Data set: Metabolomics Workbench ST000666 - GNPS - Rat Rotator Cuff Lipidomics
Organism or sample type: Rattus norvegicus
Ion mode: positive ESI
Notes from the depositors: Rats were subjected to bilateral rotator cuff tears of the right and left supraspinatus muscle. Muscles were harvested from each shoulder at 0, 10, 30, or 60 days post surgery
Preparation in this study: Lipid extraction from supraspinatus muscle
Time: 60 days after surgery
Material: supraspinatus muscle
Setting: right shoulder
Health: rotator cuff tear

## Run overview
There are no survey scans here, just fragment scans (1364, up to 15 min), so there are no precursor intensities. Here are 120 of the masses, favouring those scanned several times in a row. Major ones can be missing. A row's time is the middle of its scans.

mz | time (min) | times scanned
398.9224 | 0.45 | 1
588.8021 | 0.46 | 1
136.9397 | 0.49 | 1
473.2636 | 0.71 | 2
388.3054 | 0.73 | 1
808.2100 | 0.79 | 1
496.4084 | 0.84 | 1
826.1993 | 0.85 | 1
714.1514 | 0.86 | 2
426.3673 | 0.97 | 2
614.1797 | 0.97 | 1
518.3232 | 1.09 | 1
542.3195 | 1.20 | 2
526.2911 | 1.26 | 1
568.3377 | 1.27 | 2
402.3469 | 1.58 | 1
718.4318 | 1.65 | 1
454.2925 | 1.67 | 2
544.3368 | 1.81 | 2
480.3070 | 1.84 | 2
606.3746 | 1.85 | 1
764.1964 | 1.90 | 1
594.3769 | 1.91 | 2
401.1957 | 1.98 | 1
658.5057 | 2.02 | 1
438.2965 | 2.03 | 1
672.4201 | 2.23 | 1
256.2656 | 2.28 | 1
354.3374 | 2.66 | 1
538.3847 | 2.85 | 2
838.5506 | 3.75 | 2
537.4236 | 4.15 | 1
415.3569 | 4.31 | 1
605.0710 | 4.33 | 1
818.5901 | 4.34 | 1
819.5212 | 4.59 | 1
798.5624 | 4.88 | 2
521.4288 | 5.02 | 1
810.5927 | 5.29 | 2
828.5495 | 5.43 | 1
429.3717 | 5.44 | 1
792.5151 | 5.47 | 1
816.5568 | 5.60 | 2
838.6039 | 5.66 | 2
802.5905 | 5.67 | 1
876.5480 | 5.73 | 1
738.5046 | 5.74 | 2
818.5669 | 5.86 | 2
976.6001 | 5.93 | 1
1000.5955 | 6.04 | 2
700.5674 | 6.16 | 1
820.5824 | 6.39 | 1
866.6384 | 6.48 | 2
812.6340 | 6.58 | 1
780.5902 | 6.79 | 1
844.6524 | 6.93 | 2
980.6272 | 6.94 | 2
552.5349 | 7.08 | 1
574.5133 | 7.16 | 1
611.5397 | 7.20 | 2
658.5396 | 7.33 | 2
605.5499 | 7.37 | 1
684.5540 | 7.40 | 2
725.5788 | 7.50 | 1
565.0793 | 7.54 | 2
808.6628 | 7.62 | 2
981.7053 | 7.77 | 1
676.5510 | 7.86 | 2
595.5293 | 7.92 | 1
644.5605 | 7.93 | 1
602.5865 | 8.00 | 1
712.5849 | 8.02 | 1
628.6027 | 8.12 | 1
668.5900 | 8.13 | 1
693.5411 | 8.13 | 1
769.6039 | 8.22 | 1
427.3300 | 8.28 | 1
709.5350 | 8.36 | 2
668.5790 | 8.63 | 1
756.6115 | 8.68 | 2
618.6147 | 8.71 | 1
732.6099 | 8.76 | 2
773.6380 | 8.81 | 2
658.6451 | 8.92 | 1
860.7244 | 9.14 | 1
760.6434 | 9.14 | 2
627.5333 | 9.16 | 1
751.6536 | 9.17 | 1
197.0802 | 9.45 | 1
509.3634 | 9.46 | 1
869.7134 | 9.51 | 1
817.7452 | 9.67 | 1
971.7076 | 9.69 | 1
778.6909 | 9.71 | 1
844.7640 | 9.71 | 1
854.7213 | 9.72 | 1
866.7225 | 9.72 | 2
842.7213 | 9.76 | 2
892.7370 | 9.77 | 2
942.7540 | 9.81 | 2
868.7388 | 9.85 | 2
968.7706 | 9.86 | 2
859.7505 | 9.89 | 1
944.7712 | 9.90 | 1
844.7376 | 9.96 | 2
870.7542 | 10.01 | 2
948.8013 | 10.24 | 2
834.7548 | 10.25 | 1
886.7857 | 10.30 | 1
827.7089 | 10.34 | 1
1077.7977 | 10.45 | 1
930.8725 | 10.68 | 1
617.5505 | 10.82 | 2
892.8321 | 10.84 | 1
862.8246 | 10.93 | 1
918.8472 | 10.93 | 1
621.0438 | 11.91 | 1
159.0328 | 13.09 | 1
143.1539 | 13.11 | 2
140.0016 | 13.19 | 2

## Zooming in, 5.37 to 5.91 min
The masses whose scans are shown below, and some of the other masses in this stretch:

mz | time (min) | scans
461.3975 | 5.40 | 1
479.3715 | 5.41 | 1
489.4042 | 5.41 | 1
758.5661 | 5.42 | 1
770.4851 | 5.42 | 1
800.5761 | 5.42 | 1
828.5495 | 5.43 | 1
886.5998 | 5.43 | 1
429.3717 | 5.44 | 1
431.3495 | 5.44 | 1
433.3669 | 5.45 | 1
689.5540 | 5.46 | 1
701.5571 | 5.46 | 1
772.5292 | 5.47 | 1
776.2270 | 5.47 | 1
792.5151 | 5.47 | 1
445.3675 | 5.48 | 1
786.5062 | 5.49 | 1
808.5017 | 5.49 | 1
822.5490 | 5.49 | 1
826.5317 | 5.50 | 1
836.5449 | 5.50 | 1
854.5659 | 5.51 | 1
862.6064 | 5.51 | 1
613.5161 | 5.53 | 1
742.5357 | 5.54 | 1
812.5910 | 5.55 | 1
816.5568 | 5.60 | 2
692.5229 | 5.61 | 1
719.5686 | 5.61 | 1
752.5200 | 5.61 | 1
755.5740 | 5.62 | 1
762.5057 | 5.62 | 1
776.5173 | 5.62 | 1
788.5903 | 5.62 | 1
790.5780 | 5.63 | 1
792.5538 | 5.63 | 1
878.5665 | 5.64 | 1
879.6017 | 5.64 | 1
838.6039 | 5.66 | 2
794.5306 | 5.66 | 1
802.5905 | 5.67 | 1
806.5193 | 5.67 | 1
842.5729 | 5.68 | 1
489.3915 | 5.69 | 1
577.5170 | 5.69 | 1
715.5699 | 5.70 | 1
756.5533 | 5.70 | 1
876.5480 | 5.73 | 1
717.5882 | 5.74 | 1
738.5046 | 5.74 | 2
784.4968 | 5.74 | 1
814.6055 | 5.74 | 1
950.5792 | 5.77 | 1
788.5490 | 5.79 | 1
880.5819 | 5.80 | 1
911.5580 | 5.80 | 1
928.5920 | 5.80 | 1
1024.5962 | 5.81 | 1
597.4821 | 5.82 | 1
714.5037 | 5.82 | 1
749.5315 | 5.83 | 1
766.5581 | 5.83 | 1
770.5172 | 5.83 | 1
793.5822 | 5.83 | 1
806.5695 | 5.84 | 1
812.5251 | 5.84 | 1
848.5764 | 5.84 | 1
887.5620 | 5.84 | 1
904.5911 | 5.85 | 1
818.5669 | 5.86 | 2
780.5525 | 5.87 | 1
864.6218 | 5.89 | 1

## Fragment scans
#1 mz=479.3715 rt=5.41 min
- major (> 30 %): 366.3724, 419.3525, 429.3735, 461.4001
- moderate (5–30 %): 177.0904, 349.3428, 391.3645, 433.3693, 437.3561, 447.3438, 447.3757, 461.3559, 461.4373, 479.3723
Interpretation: Ion formula probably C29H51O5+. This spectrum alone may not be enough to confirm it. Much of the strong signal is not assigned to this ion.

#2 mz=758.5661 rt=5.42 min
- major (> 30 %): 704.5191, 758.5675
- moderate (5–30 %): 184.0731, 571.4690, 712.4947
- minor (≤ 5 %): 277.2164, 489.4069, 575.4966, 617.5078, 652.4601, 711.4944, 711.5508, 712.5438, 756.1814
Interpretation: Ion formula probably C42H81NO8P+. (p = 0.80). Likely class: Glycerophospholipids. This scan alone may not settle the call.
Fragment ions: 184.0731 = C5H15NO4P+ | 617.5078 = C39H70O3P+ | 704.5191 = C38H75NO8P+ | 758.5675 = precursor

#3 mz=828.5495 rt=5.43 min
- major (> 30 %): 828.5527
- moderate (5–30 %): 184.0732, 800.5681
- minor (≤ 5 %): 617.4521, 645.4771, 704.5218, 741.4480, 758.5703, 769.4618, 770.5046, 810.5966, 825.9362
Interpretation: PC 40:9, C48H78NO8P, [M+H]+; phosphatidylcholine by its class-specific fragments.
Fragment ions: 184.0732 = C5H15NO4P+ | 741.4480 = C43H66O8P+ | 828.5527 = precursor

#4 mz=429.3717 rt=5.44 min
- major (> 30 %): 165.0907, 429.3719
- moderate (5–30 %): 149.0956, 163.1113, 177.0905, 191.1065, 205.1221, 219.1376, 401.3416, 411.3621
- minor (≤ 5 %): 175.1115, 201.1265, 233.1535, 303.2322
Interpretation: The ion is C29H49O2+. (p = 0.99). Likely class: Prenol lipids.
Fragment ions: 149.0956 = C10H13O+ | 163.1113 = C11H15O+ | 165.0907 = C10H13O2+ | 175.1115 = C12H15O+ | 177.0905 = C11H13O2+ | 191.1065 = C12H15O2+ | 201.1265 = C14H17O+ | 205.1221 = C13H17O2+ | 219.1376 = C14H19O2+ | 233.1535 = C15H21O2+ | 303.2322 = C20H31O2+ | 401.3416 = C27H45O2+ | 411.3621 = C29H47O+ | 429.3719 = precursor

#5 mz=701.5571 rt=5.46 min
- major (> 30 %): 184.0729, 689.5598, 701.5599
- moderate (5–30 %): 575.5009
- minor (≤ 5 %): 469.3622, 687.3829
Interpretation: Fragments are those of a sphingomyelin. Mass fits SM 34:2;O2, C39H77N2O6P, as [M+H]+.
Fragment ions: 184.0729 = C5H15NO4P+ | 701.5599 = precursor

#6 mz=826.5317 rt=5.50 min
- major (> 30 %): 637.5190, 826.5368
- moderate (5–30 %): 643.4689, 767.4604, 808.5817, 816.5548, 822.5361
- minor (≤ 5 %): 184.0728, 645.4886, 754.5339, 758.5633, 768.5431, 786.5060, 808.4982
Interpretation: Likely formula C46H78NO8P ([M+Na]+, ion C46H78NNaO8P+). (p = 0.91). Likely class: Glycerophospholipids.
Fragment ions: 767.4604 = C43H69NaO8P+ | 826.5368 = precursor

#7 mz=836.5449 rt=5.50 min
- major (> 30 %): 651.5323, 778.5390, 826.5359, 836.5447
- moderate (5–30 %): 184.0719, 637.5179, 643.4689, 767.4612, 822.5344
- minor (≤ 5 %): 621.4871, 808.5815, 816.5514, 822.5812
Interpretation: Level 3: PS 40:6 | C46H78NO10P | [M+H]+.
Fragment ions: 778.5390 = C44H77NO8P+ | 836.5447 = precursor

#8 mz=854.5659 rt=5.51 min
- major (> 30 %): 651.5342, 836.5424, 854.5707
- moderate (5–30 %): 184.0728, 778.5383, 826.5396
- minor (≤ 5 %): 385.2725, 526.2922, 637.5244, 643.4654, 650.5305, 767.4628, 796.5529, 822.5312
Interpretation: [M+H]+ of PC 42:10, C50H80NO8P (rule-based lipid annotation).
Fragment ions: 184.0728 = C5H15NO4P+ | 526.2922 = C27H45NO7P+ | 767.4628 = C45H68O8P+ | 778.5383 = C44H77NO8P+ | 826.5396 = C48H77NO8P+ | 854.5707 = precursor

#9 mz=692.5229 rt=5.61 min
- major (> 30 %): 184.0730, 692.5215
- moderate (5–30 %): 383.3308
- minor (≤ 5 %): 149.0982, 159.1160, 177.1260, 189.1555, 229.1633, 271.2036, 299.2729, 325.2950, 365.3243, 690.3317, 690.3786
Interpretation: Fragments are those of a phosphatidylcholine. Mass fits PC 29:0, C37H74NO8P, as [M+H]+.
Fragment ions: 184.0730 = C5H15NO4P+ | 692.5215 = precursor

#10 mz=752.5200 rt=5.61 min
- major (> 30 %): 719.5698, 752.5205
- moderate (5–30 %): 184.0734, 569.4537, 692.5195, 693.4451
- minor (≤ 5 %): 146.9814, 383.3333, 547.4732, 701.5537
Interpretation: Ion formula probably C40H76NNaO8P+.

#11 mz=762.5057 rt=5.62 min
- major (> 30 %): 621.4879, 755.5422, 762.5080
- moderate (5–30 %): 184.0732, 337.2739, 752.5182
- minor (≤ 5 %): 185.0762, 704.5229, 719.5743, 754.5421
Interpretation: Ion formula probably C43H73NO8P+. (p = 0.81). Likely class: Glycerophospholipids.
Fragment ions: 184.0732 = C5H15NO4P+ | 337.2739 = C21H37O3+ | 621.4879 = C41H65O4+ | 762.5080 = precursor

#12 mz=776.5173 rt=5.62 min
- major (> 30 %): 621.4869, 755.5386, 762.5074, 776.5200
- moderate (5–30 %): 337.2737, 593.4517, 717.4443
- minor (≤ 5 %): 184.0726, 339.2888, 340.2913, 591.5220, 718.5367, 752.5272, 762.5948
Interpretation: Ion formula probably C44H75NO8P+. (p = 0.64).
Fragment ions: 184.0726 = C5H15NO4P+ | 337.2737 = C21H37O3+ | 593.4517 = C32H66O7P+ | 717.4443 = C41H66O8P+ | 762.5074 = C43H73NO8P+ | 776.5200 = precursor

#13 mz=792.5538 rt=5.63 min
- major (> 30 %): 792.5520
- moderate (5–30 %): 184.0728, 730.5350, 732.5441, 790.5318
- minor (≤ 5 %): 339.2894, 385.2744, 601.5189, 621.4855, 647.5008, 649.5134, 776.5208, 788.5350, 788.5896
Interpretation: Ion formula probably C45H79NO8P+. (p = 0.77). Likely class: Glycerophospholipids.
Fragment ions: 184.0728 = C5H15NO4P+ | 339.2894 = C21H39O3+ | 385.2744 = C25H37O3+ | 601.5189 = C39H69O4+ | 776.5208 = C44H75NO8P+ | 792.5520 = precursor

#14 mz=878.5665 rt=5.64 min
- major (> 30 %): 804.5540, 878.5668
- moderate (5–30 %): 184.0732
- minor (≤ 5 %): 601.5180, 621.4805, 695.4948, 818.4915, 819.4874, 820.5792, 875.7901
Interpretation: Level 3: PC 44:12 | C52H80NO8P | [M+H]+.
Fragment ions: 184.0732 = C5H15NO4P+ | 601.5180 = C39H69O4+ | 878.5668 = precursor

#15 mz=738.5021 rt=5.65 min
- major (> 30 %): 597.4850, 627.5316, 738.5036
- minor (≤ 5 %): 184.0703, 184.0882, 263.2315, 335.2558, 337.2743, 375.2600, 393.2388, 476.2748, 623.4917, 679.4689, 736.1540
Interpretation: PE 36:5, C41H72NO8P, [M+H]+; phosphatidylethanolamine by its class-specific fragments. Only the total of carbons and double bonds is known.

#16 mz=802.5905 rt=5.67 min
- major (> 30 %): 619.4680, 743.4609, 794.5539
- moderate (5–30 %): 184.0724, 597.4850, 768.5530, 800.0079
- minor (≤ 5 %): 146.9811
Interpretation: Ion formula probably C44H85NO9P+. This scan alone may not settle the call.

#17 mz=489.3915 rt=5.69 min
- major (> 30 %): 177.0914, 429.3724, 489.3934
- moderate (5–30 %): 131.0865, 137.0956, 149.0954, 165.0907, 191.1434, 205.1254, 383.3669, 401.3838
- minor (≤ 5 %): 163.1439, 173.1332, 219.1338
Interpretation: The ion is C31H53O4+. (p = 0.98).
Fragment ions: 137.0956 = C9H13O+ | 149.0954 = C10H13O+ | 165.0907 = C10H13O2+ | 173.1332 = C13H17+ | 177.0914 = C11H13O2+ | 191.1434 = C13H19O+ | 383.3669 = C28H47+ | 429.3724 = C29H49O2+ | 489.3934 = precursor

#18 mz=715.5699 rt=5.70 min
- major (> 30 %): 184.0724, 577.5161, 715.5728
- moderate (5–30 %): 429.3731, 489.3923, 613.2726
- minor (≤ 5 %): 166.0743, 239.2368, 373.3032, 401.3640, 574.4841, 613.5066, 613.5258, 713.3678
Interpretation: Ion formula probably C40H80N2O6P+.

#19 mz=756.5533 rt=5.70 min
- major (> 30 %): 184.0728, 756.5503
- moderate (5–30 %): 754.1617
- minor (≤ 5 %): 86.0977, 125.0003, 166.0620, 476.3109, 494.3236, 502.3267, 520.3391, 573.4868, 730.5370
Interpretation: Level 3: PC 34:3 | C42H78NO8P | [M+H]+.
Fragment ions: 184.0728 = C5H15NO4P+ | 730.5370 = C40H77NO8P+ | 756.5503 = precursor

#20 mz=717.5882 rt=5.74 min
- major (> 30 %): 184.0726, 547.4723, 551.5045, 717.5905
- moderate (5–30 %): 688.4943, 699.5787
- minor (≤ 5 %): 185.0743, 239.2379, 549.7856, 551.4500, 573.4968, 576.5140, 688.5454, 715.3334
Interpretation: Lipid: SM 35:1;O2 (C40H81N2O6P, [M+H]+).
Fragment ions: 184.0726 = C5H15NO4P+ | 699.5787 = C40H80N2O5P+ | 717.5905 = precursor

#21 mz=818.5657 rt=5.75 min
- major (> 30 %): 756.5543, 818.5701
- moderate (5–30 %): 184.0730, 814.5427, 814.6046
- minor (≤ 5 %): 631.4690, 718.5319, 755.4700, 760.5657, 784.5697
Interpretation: Ion formula probably C47H81NO8P+. This scan alone may not settle the call.

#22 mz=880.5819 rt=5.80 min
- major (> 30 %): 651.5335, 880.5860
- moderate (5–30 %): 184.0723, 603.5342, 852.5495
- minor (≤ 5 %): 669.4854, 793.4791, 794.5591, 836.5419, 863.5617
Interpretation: Level 3: PC 44:11 | C52H82NO8P | [M+H]+. Only the total of carbons and double bonds is known.
Fragment ions: 184.0723 = C5H15NO4P+ | 603.5342 = C39H71O4+ | 793.4791 = C47H70O8P+ | 852.5495 = C50H79NO8P+ | 880.5860 = precursor

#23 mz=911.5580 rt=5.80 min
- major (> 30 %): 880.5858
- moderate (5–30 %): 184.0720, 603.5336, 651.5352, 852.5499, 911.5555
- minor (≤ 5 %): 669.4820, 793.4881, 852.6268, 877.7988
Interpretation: Ion formula probably C49H84O13P+. This scan alone may not settle the call.

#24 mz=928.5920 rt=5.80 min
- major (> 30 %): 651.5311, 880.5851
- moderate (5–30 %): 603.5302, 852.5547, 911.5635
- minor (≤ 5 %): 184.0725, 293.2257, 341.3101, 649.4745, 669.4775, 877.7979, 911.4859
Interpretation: Ion formula probably C49H87NO13P+.

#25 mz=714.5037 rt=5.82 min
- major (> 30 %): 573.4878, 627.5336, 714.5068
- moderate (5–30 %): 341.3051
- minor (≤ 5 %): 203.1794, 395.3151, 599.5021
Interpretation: PE 34:3, C39H72NO8P, [M+H]+; phosphatidylethanolamine by its class-specific fragments.
Fragment ions: 341.3051 = C21H41O3+ | 573.4878 = C37H65O4+ | 714.5068 = precursor

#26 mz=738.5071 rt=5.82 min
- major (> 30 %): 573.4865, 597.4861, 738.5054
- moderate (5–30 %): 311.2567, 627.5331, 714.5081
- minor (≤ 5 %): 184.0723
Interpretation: Fragments are those of a phosphatidylethanolamine. Mass fits PE 36:5, C41H72NO8P, as [M+H]+.
Fragment ions: 311.2567 = C19H35O3+ | 573.4865 = C37H65O4+ | 597.4861 = C39H65O4+ | 738.5054 = precursor

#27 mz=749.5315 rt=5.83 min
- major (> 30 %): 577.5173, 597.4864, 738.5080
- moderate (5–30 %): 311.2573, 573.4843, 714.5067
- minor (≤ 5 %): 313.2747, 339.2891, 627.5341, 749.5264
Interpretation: Ion formula probably C40H78O10P+. (p = 0.64). Likely class: Glycerophospholipids.
Fragment ions: 311.2573 = C19H35O3+ | 573.4843 = C37H65O4+ | 577.5173 = C37H69O4+ | 749.5264 = precursor

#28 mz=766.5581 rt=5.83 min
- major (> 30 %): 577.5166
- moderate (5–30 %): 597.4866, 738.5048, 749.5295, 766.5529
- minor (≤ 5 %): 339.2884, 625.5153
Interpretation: Level 3: PG 34:1 | C40H77O10P | [M+NH4]+.
Fragment ions: 577.5166 = C37H69O4+ | 749.5295 = C40H78O10P+ | 766.5529 = precursor

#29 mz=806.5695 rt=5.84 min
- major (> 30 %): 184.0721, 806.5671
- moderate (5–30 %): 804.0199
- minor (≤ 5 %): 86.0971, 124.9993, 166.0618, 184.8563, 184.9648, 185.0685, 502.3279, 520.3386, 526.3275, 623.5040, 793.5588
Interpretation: [M+H]+ of PC 38:6, C46H80NO8P (rule-based lipid annotation).
Fragment ions: 184.0721 = C5H15NO4P+ | 520.3386 = C26H51NO7P+ | 806.5671 = precursor

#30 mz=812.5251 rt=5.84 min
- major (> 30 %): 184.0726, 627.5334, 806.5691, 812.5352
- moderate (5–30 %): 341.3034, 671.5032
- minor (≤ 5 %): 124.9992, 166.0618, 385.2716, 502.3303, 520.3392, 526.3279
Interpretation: Ion formula probably C47H75NO8P+. This scan alone may not settle the call. (p = 0.78).
Fragment ions: 184.0726 = C5H15NO4P+ | 341.3034 = C21H41O3+ | 627.5334 = C41H71O4+ | 671.5032 = C45H67O4+

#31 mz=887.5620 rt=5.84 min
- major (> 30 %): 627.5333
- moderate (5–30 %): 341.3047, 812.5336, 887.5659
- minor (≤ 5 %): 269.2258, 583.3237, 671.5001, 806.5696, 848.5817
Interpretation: Likely formula C47H83O13P ([M+H]+, ion C47H84O13P+). (p = 1.00). Likely class: Glycerophospholipids.
Fragment ions: 341.3047 = C21H41O3+ | 627.5333 = C41H71O4+ | 887.5659 = precursor

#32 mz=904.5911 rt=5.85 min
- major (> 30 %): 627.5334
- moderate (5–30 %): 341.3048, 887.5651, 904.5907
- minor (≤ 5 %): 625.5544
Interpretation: Comes out with scan 31, and together they fit one molecule, C47H83O13P, as [M+H]+ there and [M+NH4]+ here. So this ion is probably C47H87NO13P+.
Fragment ions: 341.3048 = C21H41O3+ | 627.5334 = C41H71O4+ | 887.5651 = C47H84O13P+ | 904.5907 = precursor

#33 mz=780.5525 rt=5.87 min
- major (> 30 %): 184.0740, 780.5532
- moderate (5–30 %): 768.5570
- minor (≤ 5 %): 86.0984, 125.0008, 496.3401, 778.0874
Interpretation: [M+H]+ of PC 36:5, C44H78NO8P (rule-based lipid annotation).
Fragment ions: 184.0740 = C5H15NO4P+ | 780.5532 = precursor

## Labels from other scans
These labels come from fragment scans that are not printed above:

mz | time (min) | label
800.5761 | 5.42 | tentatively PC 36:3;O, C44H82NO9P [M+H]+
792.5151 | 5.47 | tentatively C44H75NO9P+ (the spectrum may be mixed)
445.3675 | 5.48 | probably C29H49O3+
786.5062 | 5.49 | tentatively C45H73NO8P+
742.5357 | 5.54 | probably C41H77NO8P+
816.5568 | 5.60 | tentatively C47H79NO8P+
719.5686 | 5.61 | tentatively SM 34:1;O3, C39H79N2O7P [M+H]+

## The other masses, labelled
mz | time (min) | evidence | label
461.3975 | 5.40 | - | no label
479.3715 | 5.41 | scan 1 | tentatively C29H51O5+ (the spectrum may be mixed)
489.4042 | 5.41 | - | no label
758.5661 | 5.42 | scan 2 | tentatively C42H81NO8P+
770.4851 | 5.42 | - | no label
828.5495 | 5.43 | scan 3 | PC 40:9, C48H78NO8P [M+H]+
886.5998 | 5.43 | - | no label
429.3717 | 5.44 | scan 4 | C29H49O2+
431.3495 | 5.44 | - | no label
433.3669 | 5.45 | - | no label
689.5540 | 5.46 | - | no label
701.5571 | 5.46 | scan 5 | SM 34:2;O2, C39H77N2O6P [M+H]+
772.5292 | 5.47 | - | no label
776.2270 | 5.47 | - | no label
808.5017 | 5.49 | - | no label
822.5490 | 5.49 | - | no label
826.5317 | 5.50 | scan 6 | probably C46H78NO8P [M+Na]+
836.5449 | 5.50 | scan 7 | PS 40:6, C46H78NO10P [M+H]+
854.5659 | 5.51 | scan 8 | PC 42:10, C50H80NO8P [M+H]+
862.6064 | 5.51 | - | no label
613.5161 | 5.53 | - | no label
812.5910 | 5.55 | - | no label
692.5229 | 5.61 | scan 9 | PC 29:0, C37H74NO8P [M+H]+
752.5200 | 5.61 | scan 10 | tentatively C40H76NNaO8P+
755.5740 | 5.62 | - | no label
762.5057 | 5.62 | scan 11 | tentatively C43H73NO8P+
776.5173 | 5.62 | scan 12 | tentatively C44H75NO8P+
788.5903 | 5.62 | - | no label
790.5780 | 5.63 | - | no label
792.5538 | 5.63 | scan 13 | tentatively C45H79NO8P+
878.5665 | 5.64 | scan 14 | PC 44:12, C52H80NO8P [M+H]+
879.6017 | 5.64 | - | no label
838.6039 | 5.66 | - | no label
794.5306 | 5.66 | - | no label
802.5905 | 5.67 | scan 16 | tentatively C44H85NO9P+
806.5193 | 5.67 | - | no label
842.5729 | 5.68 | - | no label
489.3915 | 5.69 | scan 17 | C31H53O4+
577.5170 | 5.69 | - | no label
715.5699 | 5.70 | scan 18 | tentatively C40H80N2O6P+
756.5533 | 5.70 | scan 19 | PC 34:3, C42H78NO8P [M+H]+
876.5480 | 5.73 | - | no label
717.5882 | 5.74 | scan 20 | SM 35:1;O2, C40H81N2O6P [M+H]+
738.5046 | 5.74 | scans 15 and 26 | PE 36:5, C41H72NO8P [M+H]+
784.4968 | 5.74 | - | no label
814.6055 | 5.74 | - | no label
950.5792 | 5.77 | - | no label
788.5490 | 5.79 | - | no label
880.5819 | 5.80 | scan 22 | PC 44:11, C52H82NO8P [M+H]+
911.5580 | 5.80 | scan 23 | tentatively C49H84O13P+
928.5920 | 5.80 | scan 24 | tentatively C49H87NO13P+
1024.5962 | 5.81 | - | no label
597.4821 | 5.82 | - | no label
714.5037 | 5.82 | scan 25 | PE 34:3, C39H72NO8P [M+H]+
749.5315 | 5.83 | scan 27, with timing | probably [M+H]+ of the molecule that gives 766.5581 (PG 34:1 or its isomer BMP)
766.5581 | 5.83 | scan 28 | PG 34:1 or its isomer BMP, C40H77O10P [M+NH4]+
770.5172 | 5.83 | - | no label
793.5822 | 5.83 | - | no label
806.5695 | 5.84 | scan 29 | PC 38:6, C46H80NO8P [M+H]+
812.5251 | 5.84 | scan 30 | tentatively C47H75NO8P+
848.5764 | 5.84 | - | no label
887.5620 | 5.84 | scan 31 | probably C47H83O13P [M+H]+
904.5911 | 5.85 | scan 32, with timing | probably [M+NH4]+ of the molecule that gives 887.5620 (C47H83O13P)
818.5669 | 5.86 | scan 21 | tentatively C47H81NO8P+
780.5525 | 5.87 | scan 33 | PC 36:5, C44H78NO8P [M+H]+
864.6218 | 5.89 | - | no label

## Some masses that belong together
- At 5.83 min, 2 masses probably come from one molecule, PG 34:1 or its isomer BMP (C40H77O10P): 766.5581 [M+NH4]+ and 749.5315 [M+H]+.
- At 5.84 min, 2 masses probably come from one molecule, C47H83O13P: 887.5620 [M+H]+ and 904.5911 [M+NH4]+.